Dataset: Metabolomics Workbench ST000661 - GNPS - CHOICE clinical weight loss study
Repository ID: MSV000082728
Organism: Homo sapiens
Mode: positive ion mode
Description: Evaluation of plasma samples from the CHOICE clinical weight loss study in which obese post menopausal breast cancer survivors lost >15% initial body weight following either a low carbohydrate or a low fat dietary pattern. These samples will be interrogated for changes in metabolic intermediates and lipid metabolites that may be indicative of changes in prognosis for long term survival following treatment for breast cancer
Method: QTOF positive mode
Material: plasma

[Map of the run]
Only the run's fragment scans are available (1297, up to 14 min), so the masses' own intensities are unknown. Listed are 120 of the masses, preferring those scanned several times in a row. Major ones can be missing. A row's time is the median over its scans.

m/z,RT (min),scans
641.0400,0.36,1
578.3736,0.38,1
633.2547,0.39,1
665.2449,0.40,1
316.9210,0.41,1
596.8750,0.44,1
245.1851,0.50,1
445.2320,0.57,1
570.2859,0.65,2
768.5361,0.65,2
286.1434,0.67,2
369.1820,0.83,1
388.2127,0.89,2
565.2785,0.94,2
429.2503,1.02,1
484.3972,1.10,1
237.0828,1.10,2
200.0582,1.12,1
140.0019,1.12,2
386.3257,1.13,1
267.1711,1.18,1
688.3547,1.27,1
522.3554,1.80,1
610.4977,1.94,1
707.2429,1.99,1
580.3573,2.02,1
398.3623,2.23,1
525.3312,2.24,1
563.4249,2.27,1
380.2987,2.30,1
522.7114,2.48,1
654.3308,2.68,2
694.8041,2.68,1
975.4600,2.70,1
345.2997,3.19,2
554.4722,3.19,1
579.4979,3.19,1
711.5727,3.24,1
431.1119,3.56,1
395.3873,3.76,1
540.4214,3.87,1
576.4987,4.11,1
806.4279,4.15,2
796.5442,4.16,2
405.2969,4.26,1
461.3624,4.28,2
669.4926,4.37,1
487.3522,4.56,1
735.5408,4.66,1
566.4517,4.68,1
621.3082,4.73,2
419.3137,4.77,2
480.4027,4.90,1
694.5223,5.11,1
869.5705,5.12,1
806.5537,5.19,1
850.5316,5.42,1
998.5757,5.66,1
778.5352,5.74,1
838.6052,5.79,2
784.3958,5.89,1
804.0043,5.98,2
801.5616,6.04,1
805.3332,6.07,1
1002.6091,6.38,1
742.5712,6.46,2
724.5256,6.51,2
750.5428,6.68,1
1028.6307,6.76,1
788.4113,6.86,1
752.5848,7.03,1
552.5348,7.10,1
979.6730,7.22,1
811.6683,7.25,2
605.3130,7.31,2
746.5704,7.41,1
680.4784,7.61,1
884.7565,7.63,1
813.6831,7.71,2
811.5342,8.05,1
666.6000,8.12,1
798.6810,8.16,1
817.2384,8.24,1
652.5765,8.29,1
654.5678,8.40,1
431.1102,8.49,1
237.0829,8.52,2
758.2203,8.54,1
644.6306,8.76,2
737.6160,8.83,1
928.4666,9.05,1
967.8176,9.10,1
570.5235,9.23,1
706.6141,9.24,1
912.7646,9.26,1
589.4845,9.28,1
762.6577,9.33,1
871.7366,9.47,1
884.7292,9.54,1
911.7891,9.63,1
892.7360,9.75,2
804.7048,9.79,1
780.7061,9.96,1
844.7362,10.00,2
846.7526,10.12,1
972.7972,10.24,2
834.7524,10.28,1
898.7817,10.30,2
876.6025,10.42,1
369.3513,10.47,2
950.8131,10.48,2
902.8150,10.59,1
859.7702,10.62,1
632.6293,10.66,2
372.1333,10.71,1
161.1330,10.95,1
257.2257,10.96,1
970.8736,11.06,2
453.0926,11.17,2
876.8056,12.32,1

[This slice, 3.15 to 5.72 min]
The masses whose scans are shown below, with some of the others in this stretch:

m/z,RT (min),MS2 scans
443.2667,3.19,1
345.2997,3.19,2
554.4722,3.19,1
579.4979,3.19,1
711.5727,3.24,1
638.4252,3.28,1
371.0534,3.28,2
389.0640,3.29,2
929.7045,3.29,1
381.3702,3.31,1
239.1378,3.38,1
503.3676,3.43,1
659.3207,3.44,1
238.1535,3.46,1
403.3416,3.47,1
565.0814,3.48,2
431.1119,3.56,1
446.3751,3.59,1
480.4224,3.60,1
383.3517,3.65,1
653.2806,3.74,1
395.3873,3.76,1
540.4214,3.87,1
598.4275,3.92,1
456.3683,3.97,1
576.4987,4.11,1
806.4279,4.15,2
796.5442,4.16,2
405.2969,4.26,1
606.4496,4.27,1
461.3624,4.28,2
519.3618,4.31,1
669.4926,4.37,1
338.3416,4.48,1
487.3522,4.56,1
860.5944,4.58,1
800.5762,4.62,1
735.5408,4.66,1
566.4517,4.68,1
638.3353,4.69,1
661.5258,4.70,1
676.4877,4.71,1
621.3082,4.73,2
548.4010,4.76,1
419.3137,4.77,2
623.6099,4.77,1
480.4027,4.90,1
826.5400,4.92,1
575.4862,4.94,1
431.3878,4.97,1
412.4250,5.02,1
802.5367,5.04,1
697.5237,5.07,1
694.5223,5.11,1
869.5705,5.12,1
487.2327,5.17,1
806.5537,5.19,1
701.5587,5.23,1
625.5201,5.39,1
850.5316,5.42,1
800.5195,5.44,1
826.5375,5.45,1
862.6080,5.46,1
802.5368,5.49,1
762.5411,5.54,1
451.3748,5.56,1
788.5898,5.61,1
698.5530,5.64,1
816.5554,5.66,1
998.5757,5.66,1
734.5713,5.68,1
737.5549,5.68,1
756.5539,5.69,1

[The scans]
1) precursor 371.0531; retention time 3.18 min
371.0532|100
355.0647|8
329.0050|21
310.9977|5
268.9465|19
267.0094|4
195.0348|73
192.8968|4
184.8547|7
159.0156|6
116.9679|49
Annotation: Reads as metal adduct ion.

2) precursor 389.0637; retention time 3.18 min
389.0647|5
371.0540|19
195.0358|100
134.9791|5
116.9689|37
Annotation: Possibly a dimer of the ion at 195.0358. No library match. Formula: undetermined. Mass differences fit H2O to 371.0540.

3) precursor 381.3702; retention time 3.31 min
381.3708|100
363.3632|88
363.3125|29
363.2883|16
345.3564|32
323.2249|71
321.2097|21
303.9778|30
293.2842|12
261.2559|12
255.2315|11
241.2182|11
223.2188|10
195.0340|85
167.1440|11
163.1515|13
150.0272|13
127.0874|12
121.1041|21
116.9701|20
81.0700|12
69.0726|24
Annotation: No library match. Formula: undetermined. Small ions: 167.1440 C11H19O+, 127.0874 C6H11N2O+, 81.0700 C6H9+.

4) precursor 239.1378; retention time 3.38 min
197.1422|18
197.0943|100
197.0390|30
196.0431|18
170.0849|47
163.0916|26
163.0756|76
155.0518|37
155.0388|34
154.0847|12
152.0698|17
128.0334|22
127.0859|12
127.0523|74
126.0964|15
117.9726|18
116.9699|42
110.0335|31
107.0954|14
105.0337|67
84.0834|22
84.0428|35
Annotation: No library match. Formula: undetermined. Mass differences fit C5H8O4 to 107.0954.

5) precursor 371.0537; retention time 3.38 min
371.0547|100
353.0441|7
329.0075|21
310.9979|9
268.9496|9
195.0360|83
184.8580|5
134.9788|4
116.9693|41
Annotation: Reads as metal adduct ion.

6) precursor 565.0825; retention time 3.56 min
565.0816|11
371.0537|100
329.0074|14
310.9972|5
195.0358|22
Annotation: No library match. Ranked ion formulas (unconfirmed): C27H22N2O8PS+, score 0.10.

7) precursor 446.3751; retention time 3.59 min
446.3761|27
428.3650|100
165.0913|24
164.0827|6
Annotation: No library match. Ranked ion formulas (unconfirmed): C27H48N3O2+, score 0.24; C25H53NO3P+, score 0.17. Mass differences fit H2O to 428.3650.

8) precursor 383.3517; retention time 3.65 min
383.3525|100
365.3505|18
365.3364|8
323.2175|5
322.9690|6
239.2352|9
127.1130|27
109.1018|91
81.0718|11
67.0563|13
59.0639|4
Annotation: The ion is C24H47O3+.
Peak assignments:
  383.3525: precursor
  127.1130: C8H15O+
  109.1018: C8H13+

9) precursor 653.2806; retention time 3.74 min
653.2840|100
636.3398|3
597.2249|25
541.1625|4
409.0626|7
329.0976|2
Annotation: Formula only (level 4): ion C36H40F3N2O6+; adduct uncertain.
Peak assignments:
  653.2840: precursor
  597.2249: C32H32F3N2O6+ (loss of C4H8)
  541.1625: C28H24F3N2O6+

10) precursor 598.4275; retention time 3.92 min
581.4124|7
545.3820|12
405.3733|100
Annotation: Ion C33H60NO8+, likely [M+NH4]+ of C33H56O8; structure open.
Candidates for C33H56O8 [M+NH4]+, with the chance of each:
  CCCCCCCCCCCCCCCCCCCCCc1cc(O)cc(OC2OC(C(=O)O)C(O)C(O)C2O)c1 (in silico), p=0.21
  other, p=0.79
Peak assignments:
  545.3820: C33H53O6+ (loss of 2 H2O + NH3)
  405.3733: C27H49O2+

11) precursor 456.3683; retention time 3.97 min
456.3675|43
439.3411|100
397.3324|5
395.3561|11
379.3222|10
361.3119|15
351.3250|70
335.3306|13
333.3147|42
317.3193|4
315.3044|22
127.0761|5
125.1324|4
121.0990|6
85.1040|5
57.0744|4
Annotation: Ion C26H50NO5+, likely [M+NH4]+ of C26H46O5; structure open.
Candidates for C26H46O5 [M+NH4]+, with the chance of each:
  CCCCCCCCCCCCCCCCCC=C1CC(CO)(COC(C)=O)OC1=O, p=0.46
  other, p=0.54
Peak assignments:
  456.3675: precursor
  439.3411: C26H47O5+ (loss of NH3)
  397.3324: C24H45O4+ (loss of C2H5NO)
  379.3222: C24H43O3+ (loss of C2H7NO2)
  361.3119: C24H41O2+
  351.3250: C23H43O2+
  335.3306: C23H43O+
  333.3147: C23H41O+
  317.3193: C23H41+
  315.3044: C23H39+
  127.0761: C7H11O2+
  125.1324: C9H17+

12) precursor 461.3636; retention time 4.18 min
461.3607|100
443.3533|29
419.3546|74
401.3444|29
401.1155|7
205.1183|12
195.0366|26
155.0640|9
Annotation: The ion is C29H49O4+. This scan alone may not settle the call.
Peak assignments:
  461.3607: precursor
  443.3533: C29H47O3+ (loss of H2O)
  419.3546: C27H47O3+ (loss of C2H2O)
  401.3444: C27H45O2+ (loss of C2H4O2)

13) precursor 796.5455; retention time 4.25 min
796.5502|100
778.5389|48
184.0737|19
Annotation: A weak lead: PC 36:5;O, C44H78NO9P, [M+H]+.
Peak assignments:
  796.5502: precursor
  778.5389: C44H77NO8P+ (loss of H2O)
  184.0737: C5H15NO4P+

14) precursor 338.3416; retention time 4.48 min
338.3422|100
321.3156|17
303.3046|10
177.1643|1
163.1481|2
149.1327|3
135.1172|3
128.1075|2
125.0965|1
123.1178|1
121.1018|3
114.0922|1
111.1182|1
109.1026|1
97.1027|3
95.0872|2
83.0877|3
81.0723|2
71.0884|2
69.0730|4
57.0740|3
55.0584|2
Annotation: The ion is C22H44NO+. Likely class: Fatty Acyls.
Peak assignments:
  338.3422: precursor
  321.3156: C22H41O+ (loss of NH3)
  303.3046: C22H39+ (loss of H2O + NH3)
  177.1643: C13H21+
  163.1481: C12H19+
  149.1327: C11H17+
  135.1172: C10H15+
  128.1075: C7H14NO+
  125.0965: C8H13O+
  123.1178: C9H15+
  121.1018: C9H13+
  114.0922: C6H12NO+

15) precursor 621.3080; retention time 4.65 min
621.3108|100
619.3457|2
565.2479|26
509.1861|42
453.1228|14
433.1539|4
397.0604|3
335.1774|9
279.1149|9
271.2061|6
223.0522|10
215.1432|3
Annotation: Ion C33H51O7P2+, likely [M+H]+ of C33H50O7P2; structure open. Likely class: Benzene and substituted derivatives.
Peak assignments:
  621.3108: precursor
  565.2479: C29H43O7P2+ (loss of C4H8)
  509.1861: C25H35O7P2+
  453.1228: C21H27O7P2+
  433.1539: C19H31O7P2+
  397.0604: C17H19O7P2+
  279.1149: C15H20O3P+
  271.2061: C19H27O+
  223.0522: C11H12O3P+
  215.1432: C15H19O+

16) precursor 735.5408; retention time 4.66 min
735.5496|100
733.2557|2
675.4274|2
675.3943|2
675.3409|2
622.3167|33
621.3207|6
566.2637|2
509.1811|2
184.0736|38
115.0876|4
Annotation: Probably SM 37:6;O2, C42H75N2O6P, as [M+H]+.

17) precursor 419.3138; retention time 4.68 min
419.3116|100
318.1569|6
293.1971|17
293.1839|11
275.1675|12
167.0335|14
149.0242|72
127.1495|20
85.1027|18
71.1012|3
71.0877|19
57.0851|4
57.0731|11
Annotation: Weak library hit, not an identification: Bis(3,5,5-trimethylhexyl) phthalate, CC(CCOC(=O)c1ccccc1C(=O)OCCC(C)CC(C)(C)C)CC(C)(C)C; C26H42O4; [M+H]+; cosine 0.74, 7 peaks. Formula: undetermined.

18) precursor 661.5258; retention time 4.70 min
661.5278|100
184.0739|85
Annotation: Ion C36H74N2O6P+, likely [M+H]+ of C36H73N2O6P; structure open. Likely class: Sphingolipids.
Peak assignments:
  661.5278: precursor
  184.0739: C5H15NO4P+

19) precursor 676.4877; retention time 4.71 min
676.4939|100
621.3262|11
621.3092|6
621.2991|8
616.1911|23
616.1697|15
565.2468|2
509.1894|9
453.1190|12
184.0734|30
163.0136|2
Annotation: Level 3: PC 28:1 | C36H70NO8P | [M+H]+. Sum composition; the individual chains are not resolved.
Peak assignments:
  676.4939: precursor
  184.0734: C5H15NO4P+

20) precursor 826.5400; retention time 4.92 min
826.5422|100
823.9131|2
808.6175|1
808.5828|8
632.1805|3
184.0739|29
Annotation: [M+H]+ of PC 40:10, C48H76NO8P (rule-based lipid annotation).
Peak assignments:
  826.5422: precursor
  184.0739: C5H15NO4P+

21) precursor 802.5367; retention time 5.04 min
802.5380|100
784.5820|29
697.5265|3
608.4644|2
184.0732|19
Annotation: Level 3: PC 38:8 | C46H76NO8P | [M+H]+.
Peak assignments:
  802.5380: precursor
  184.0732: C5H15NO4P+

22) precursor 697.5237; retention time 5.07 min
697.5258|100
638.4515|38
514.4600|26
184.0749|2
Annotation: Lipid SM 32:1;O2 (C37H75N2O6P, [M+Na]+); chains and positions are not fixed.
Peak assignments:
  697.5258: precursor
  638.4515: C34H66NNaO6P+ (loss of C3H9N)

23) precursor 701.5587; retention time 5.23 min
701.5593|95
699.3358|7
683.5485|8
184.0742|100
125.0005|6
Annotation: Fragments are those of a sphingomyelin. Mass fits SM 34:2;O2, C39H77N2O6P, as [M+H]+.
Peak assignments:
  701.5593: precursor
  683.5485: C39H76N2O5P+ (loss of H2O)
  184.0742: C5H15NO4P+
  125.0005: C2H6O4P+

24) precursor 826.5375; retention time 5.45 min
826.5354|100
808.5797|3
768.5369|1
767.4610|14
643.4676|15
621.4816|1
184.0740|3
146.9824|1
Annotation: Ion C46H78NNaO8P+, likely [M+Na]+ of C46H78NO8P; structure open. Likely class: Glycerophospholipids.
Peak assignments:
  826.5354: precursor
  767.4610: C43H69NaO8P+ (loss of C3H9N)
  146.9824: C2H5NaO4P+

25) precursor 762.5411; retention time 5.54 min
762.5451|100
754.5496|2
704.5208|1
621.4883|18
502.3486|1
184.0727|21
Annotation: ether phosphatidylcholine; PC O-36:7; C44H76NO7P; [M+H]+.
Peak assignments:
  762.5451: precursor
  502.3486: C30H49NO3P+
  184.0727: C5H15NO4P+

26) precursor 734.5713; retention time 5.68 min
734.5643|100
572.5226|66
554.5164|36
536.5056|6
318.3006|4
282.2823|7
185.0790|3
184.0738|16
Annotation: Tentative: HexCer 34:0;O4 (C40H79NO10, [M+H]+). Sum composition; the individual chains are not resolved. (hexosylceramide).
Peak assignments:
  572.5226: C34H70NO5+
  554.5164: C34H68NO4+
  536.5056: C34H66NO3+

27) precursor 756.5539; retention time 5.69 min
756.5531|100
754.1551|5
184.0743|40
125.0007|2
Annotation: Appears at about the same time as scan 26, and together they fit one molecule, C40H79NO10, as [M+H]+ there and [M+Na]+ here. From this scan alone: Level 3: PC 34:3 | C42H78NO8P | [M+H]+.
Peak assignments:
  756.5531: precursor
  184.0743: C5H15NO4P+
  125.0007: C2H6O4P+

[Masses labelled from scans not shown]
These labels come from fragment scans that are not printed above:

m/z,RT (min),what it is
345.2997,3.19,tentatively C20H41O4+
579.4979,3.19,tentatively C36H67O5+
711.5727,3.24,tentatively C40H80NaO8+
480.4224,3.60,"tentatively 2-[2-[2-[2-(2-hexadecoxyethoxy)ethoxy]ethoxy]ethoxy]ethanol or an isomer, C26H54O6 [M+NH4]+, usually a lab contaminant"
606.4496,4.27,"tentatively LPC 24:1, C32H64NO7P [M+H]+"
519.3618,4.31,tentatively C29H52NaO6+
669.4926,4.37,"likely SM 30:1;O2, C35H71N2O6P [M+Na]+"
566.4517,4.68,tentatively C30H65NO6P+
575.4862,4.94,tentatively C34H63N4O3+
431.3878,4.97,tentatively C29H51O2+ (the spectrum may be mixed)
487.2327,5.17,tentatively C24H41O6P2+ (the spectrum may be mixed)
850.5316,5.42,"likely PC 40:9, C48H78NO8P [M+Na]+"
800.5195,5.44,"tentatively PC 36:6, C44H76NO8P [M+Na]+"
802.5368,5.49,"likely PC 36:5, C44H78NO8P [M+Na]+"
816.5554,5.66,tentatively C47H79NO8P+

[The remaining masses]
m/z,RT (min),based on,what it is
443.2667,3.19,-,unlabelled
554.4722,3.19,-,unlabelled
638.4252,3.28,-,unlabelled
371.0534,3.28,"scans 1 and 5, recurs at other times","probably a metal adduct ion (perhaps background, or a peak's tail)"
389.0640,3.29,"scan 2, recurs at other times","unlabelled (perhaps background, or a peak's tail)"
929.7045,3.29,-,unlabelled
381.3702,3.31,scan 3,unlabelled
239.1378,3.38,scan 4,unlabelled
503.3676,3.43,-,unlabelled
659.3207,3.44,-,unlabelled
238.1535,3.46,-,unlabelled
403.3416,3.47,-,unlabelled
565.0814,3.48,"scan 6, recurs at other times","unlabelled (perhaps background, or a peak's tail)"
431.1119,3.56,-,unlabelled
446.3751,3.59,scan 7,unlabelled
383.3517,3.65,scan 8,C24H47O3+
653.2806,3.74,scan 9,C36H40F3N2O6+
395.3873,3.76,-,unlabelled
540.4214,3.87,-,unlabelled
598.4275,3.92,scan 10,probably C33H56O8 [M+NH4]+
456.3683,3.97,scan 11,probably C26H46O5 [M+NH4]+
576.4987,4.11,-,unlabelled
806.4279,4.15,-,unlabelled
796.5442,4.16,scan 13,"tentatively PC 36:5;O, C44H78NO9P [M+H]+"
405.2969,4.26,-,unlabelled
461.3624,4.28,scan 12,probably C29H49O4+
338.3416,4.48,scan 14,C22H44NO+
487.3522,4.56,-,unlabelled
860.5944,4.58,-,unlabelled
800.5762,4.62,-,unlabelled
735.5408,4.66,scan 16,"likely SM 37:6;O2, C42H75N2O6P [M+H]+"
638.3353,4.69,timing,probably [M+NH4]+ of the molecule that gives 621.3082 (C33H50O7P2)
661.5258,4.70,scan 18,probably C36H73N2O6P [M+H]+
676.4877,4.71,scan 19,"PC 28:1, C36H70NO8P [M+H]+"
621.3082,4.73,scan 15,probably C33H50O7P2 [M+H]+
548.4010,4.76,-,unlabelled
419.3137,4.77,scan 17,unlabelled
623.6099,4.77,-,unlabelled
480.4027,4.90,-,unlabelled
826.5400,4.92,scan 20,"PC 40:10, C48H76NO8P [M+H]+"
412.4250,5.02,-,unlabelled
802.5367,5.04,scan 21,"PC 38:8, C46H76NO8P [M+H]+"
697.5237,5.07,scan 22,"SM 32:1;O2, C37H75N2O6P [M+Na]+"
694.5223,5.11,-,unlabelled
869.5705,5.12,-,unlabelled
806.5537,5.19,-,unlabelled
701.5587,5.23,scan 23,"SM 34:2;O2, C39H77N2O6P [M+H]+"
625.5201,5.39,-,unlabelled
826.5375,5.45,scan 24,probably C46H78NO8P [M+Na]+
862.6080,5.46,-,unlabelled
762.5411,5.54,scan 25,"PC O-36:7, C44H76NO7P [M+H]+"
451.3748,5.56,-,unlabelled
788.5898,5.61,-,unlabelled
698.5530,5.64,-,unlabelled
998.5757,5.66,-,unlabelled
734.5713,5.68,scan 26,"tentatively HexCer 34:0;O4 or an isomer, C40H79NO10 [M+H]+"
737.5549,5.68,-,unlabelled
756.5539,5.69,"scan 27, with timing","PC 34:3, C42H78NO8P [M+H]+, though it may just be [M+Na]+ of the molecule that gives 734.5713 (tentatively HexCer 34:0;O4 or an isomer)"

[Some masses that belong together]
- At 4.73 min, 2 masses probably come from one molecule, C33H50O7P2: 621.3082 [M+H]+ and 638.3353 [M+NH4]+.